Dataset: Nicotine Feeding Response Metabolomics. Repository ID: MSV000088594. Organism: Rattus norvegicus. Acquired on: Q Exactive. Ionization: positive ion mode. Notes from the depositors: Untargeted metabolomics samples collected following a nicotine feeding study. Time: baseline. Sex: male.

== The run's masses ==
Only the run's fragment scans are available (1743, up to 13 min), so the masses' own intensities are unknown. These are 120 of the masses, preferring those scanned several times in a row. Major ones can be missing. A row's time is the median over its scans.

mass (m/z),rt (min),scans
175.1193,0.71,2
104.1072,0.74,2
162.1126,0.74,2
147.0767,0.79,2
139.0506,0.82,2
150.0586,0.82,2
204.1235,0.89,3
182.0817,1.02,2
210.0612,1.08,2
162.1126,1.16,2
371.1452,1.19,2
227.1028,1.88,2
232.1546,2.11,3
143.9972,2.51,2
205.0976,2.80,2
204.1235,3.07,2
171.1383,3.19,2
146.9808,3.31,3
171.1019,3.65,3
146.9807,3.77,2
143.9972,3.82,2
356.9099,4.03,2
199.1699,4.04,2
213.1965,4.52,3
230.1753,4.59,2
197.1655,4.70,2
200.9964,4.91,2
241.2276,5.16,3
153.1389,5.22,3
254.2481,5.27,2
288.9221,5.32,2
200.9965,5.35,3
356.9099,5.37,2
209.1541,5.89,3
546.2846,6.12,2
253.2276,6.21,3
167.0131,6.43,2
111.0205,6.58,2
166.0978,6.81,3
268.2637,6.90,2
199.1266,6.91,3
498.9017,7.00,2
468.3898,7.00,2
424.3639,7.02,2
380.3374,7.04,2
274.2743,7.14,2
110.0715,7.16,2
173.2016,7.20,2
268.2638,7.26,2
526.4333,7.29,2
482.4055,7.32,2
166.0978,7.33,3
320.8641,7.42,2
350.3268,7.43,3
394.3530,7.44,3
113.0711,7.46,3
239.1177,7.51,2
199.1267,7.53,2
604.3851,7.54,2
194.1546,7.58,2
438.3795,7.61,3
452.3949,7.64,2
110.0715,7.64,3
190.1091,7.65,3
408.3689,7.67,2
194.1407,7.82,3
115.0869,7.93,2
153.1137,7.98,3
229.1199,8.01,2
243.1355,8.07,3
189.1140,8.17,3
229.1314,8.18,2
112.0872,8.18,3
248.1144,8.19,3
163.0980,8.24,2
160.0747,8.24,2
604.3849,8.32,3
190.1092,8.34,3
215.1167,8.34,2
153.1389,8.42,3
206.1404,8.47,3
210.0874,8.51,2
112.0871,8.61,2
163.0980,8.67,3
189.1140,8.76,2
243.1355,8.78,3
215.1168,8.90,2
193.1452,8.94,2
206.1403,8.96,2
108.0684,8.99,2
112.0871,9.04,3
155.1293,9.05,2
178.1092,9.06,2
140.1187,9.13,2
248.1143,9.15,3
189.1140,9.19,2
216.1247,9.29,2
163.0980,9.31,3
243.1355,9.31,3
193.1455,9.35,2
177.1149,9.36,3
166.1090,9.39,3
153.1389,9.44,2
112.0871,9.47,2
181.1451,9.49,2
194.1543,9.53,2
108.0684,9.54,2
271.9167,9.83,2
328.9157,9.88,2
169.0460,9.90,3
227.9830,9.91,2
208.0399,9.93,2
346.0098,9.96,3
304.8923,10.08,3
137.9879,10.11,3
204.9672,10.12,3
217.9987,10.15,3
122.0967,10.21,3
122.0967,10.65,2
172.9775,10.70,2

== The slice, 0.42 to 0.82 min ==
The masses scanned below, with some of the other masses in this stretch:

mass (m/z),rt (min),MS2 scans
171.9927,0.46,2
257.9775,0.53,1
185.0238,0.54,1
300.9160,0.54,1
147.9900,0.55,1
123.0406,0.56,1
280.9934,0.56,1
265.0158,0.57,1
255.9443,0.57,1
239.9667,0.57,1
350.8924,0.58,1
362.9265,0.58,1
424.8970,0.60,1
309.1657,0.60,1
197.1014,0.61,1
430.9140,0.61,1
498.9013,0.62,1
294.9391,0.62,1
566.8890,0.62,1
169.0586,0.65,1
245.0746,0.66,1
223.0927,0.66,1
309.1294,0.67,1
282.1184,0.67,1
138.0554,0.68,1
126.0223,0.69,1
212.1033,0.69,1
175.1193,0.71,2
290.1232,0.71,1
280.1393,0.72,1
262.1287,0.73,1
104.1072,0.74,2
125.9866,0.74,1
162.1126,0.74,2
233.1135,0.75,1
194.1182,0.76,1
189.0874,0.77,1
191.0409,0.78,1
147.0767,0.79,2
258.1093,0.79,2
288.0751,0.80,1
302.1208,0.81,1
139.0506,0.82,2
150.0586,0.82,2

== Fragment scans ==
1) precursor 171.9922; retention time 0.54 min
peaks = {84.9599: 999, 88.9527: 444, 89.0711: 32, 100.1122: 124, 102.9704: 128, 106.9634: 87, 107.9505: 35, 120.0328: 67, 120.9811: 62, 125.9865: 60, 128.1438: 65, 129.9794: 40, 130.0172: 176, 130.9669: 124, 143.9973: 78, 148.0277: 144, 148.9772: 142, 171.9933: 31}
Likely inorganic or metal-containing ion. This scan alone may not settle the call.

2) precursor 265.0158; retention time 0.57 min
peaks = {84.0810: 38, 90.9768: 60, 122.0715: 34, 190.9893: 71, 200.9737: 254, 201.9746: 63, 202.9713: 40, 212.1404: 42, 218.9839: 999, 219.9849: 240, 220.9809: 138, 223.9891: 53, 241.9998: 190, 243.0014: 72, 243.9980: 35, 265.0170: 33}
Likely inorganic or metal-containing ion.

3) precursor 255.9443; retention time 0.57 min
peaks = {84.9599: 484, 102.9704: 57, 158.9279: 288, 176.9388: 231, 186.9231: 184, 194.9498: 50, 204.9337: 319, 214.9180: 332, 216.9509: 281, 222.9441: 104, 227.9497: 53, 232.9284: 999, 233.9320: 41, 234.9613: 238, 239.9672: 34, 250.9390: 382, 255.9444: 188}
Likely inorganic or metal-containing ion.

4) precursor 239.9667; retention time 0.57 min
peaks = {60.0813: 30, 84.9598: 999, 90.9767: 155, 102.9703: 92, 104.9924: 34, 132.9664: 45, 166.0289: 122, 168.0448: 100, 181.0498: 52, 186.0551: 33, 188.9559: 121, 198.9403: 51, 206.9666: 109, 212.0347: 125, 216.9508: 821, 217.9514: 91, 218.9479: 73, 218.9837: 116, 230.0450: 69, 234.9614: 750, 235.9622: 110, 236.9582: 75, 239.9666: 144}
Likely inorganic or metal-containing ion.

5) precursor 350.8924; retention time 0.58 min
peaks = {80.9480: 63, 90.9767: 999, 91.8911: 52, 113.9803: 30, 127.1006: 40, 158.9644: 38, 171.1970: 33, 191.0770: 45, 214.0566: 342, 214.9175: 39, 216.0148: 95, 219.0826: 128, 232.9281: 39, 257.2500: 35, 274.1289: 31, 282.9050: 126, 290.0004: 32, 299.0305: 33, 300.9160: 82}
Likely inorganic or metal-containing ion. This scan alone may not settle the call.

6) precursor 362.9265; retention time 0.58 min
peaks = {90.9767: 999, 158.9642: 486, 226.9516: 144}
Likely salt cluster ion.

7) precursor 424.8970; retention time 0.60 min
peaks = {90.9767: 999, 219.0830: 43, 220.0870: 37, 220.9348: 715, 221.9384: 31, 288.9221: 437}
Likely inorganic or metal-containing ion. This scan alone may not settle the call.

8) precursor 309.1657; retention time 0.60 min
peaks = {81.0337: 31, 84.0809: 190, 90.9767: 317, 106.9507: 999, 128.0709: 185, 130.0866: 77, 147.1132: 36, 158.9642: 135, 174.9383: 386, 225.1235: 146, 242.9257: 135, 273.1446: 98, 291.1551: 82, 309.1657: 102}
Ion formula C12H25N2O7+; adduct and structure open. Some main peaks are unassigned, so the spectrum may be mixed.

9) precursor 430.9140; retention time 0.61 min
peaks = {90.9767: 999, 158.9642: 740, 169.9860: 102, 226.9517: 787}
Likely salt cluster ion.

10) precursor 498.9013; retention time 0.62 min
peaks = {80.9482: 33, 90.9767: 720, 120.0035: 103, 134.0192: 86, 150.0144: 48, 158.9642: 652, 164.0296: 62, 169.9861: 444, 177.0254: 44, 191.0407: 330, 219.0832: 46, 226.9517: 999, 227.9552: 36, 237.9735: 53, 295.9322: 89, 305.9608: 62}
Likely salt cluster ion.

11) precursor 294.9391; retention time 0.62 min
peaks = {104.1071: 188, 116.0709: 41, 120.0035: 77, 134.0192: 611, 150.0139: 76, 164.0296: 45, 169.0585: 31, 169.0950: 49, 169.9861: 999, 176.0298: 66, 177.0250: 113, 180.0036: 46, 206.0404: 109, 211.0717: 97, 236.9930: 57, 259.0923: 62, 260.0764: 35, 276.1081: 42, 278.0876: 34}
Likely salt cluster ion. This scan alone may not settle the call.

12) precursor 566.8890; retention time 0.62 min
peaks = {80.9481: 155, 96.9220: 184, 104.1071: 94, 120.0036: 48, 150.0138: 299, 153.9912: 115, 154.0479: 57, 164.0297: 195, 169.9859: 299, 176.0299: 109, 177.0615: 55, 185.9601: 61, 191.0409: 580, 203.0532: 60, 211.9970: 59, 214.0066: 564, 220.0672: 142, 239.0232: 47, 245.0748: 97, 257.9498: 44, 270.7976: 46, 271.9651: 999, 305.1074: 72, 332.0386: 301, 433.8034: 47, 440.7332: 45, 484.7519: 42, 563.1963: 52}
Likely salt cluster ion. This scan alone may not settle the call.

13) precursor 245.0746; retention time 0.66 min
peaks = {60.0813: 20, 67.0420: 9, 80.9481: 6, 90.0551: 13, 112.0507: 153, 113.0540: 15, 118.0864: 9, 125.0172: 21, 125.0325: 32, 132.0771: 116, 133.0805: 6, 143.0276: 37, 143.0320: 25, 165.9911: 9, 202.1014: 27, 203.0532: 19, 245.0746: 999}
Ion formula C7H14N2NaO6+; adduct and structure open. This ion alone may not settle the call.

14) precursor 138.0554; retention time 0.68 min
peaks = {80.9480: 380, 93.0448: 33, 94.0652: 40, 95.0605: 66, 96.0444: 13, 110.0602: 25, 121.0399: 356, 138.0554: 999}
Ion formula probably C7H8NO2+.

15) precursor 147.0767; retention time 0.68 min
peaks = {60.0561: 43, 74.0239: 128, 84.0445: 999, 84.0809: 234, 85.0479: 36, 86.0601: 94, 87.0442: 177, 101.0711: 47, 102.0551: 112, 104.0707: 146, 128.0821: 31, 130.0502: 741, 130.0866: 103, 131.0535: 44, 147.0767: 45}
Likely Glutamine, NC(=O)CCC(N)C(=O)O (C5H10N2O3, [M+H]+). Likely class: Carboxylic acids and derivatives.
Fragment ions:
  147.0767 C5H11N2O3+ precursor
  130.0502 C5H8NO3+ loss of NH3
  104.0707 C4H10NO2+ loss of HNCO
  102.0551 C4H8NO2+ loss of CH3NO
  101.0711 C4H9N2O+ loss of CH2O2
  87.0442 C4H7O2+ loss of CH4N2O
  86.0601 C4H8NO+ loss of CH3NO2
  84.0445 C4H6NO+ loss of CH5NO2
  74.0239 C2H4NO2+ loss of C3H7NO
Candidates for C5H10N2O3 [M+H]+, with the chance of each:
  Glutamine, NC(=O)CCC(N)C(=O)O 0.88
  something else 0.12

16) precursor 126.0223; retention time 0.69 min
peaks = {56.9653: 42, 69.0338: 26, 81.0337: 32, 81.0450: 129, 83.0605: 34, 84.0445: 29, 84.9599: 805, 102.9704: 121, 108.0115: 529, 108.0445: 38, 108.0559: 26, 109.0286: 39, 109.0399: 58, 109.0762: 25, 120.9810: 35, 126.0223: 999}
Ion formula C2H8NO3S+; adduct and structure open.

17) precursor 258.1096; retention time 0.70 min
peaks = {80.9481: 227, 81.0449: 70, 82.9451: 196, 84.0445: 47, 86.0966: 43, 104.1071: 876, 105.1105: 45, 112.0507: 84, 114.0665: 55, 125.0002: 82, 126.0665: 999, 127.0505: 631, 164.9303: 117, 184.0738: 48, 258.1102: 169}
Ion formula probably C10H16N3O5+.
Fragment ions:
  258.1102 C10H16N3O5+ precursor
  127.0505 C5H7N2O2+
  126.0665 C5H8N3O+
  114.0665 C4H8N3O+
  112.0507 C4H6N3O+
  86.0966 C5H12N+
  84.0445 C4H6NO+
  81.0449 C4H5N2+

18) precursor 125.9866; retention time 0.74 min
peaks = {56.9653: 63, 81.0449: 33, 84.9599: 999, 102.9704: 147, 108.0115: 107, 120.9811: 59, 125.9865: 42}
Probably not a sample metabolite as such: calcium adduct ion, CaC3H4NO2+.

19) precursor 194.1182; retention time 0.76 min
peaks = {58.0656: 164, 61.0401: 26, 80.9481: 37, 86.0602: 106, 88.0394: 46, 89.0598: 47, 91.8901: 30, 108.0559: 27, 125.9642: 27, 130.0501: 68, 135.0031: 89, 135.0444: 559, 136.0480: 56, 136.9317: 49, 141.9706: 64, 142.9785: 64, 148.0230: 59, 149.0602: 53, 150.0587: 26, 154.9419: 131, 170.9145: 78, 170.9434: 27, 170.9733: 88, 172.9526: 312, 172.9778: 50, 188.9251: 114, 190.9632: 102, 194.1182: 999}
C11H16NO2+; most likely C11H15NO2 as [M+H]+. No structure assigned.

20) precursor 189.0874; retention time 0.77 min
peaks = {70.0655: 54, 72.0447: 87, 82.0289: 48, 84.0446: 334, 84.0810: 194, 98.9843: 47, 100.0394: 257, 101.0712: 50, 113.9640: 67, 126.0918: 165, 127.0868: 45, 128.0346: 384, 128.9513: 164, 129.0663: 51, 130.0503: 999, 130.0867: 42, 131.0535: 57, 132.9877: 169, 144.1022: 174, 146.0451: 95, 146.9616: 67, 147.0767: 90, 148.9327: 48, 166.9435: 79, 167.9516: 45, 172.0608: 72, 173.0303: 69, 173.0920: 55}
[M+H]+ of C7H12N2O4; best candidate, uncertain: Aceglutamide, CC(=O)NC(CCC(N)=O)C(=O)O. Likely class: Carboxylic acids and derivatives.
Fragment ions:
  172.0608 C7H10NO4+ loss of NH3
  147.0767 C5H11N2O3+ loss of C2H2O
  146.0451 C5H8NO4+ loss of C2H5N
  130.0867 C6H12NO2+ loss of CHNO2
  130.0503 C5H8NO3+ loss of C2H5NO
  129.0663 C5H9N2O2+ loss of C2H4O2
  128.0346 C5H6NO3+ loss of C2H7NO
  127.0868 C6H11N2O+ loss of CH2O3
  101.0712 C4H9N2O+ loss of C3H4O3
  100.0394 C4H6NO2+ loss of C3H7NO2
  84.0810 C5H10N+
  84.0446 C4H6NO+
  82.0289 C4H4NO+
  72.0447 C3H6NO+
  70.0655 C4H8N+
Candidates for C7H12N2O4 [M+H]+, with the chance of each:
  Aceglutamide, CC(=O)NC(CCC(N)=O)C(=O)O 0.58
  something else 0.42

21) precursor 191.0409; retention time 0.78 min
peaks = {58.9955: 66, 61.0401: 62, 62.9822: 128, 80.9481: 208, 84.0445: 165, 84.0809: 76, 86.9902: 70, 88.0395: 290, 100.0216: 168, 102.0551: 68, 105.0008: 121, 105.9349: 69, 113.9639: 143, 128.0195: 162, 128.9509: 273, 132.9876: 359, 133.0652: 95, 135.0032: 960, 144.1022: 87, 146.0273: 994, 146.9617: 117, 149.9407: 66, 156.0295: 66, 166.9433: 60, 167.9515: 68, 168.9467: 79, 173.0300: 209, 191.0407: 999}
Elutes with scan 15, and together they fit one molecule, C5H10N2O3, as [M+H]+ there and [M+2Na-H]+ here. Going by this scan only: Neutral losses: H2O to 173.0300. Fragments with one fitting formula: 84.0445 C4H6NO+. Possible markers: 84.0445 (glutamate or glutamine fragment).

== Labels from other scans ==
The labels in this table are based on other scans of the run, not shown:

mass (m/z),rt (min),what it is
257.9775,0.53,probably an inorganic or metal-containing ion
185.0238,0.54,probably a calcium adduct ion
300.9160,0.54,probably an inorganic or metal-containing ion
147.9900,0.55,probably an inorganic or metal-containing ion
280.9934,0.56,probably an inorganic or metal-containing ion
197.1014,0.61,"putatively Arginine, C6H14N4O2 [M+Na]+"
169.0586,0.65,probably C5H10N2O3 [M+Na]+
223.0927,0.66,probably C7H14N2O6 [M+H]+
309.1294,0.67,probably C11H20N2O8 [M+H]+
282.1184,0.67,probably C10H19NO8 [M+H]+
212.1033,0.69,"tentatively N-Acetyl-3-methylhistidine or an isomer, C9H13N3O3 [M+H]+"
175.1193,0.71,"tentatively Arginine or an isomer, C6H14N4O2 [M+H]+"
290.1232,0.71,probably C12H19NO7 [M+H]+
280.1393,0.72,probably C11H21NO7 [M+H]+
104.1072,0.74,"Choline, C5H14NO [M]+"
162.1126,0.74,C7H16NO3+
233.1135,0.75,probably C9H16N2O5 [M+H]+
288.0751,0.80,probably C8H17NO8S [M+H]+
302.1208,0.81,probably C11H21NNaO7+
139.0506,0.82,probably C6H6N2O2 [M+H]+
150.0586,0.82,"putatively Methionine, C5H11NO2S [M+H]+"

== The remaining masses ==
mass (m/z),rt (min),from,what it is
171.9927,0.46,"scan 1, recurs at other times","probably an inorganic or metal-containing ion (perhaps background, or a peak's tail)"
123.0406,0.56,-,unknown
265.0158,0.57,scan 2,probably an inorganic or metal-containing ion
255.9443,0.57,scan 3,probably an inorganic or metal-containing ion
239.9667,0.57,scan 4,probably an inorganic or metal-containing ion
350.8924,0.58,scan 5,probably an inorganic or metal-containing ion
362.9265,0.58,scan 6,probably a salt cluster ion
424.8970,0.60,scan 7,probably an inorganic or metal-containing ion
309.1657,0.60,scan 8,probably C12H25N2O7+ (the spectrum may be mixed)
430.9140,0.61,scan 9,probably a salt cluster ion
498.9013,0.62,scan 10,probably a salt cluster ion
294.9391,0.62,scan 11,probably a salt cluster ion
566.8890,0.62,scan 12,probably a salt cluster ion
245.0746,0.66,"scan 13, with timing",probably [M+Na]+ of the molecule that gives 223.0927 (C7H14N2O6)
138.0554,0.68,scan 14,tentatively C7H8NO2+
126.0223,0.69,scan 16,probably C2H8NO3S+
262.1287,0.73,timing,probably [M+H-H2O]+ of the molecule that gives 280.1393 (C11H21NO7)
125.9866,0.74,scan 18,probably a calcium adduct ion
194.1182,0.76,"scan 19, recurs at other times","probably C11H15NO2 [M+H]+ (perhaps background, or a peak's tail)"
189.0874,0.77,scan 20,"tentatively Aceglutamide, C7H12N2O4 [M+H]+"
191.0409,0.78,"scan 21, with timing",probably [M+2Na-H]+ of the molecule that gives 147.0767 (likely Glutamine)
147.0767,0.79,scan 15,"likely Glutamine, C5H10N2O3 [M+H]+"
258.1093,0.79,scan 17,tentatively C10H16N3O5+

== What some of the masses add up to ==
- At 0.66 min, 2 masses probably come from one molecule, C7H14N2O6: 223.0927 [M+H]+ and 245.0746 [M+Na]+.
- At 0.72 min, 2 masses probably come from one molecule, C11H21NO7: 280.1393 [M+H]+ and 262.1287 [M+H-H2O]+.
- At 0.79 min, 2 masses probably come from one molecule, likely Glutamine (C5H10N2O3): 147.0767 [M+H]+ and 191.0409 [M+2Na-H]+.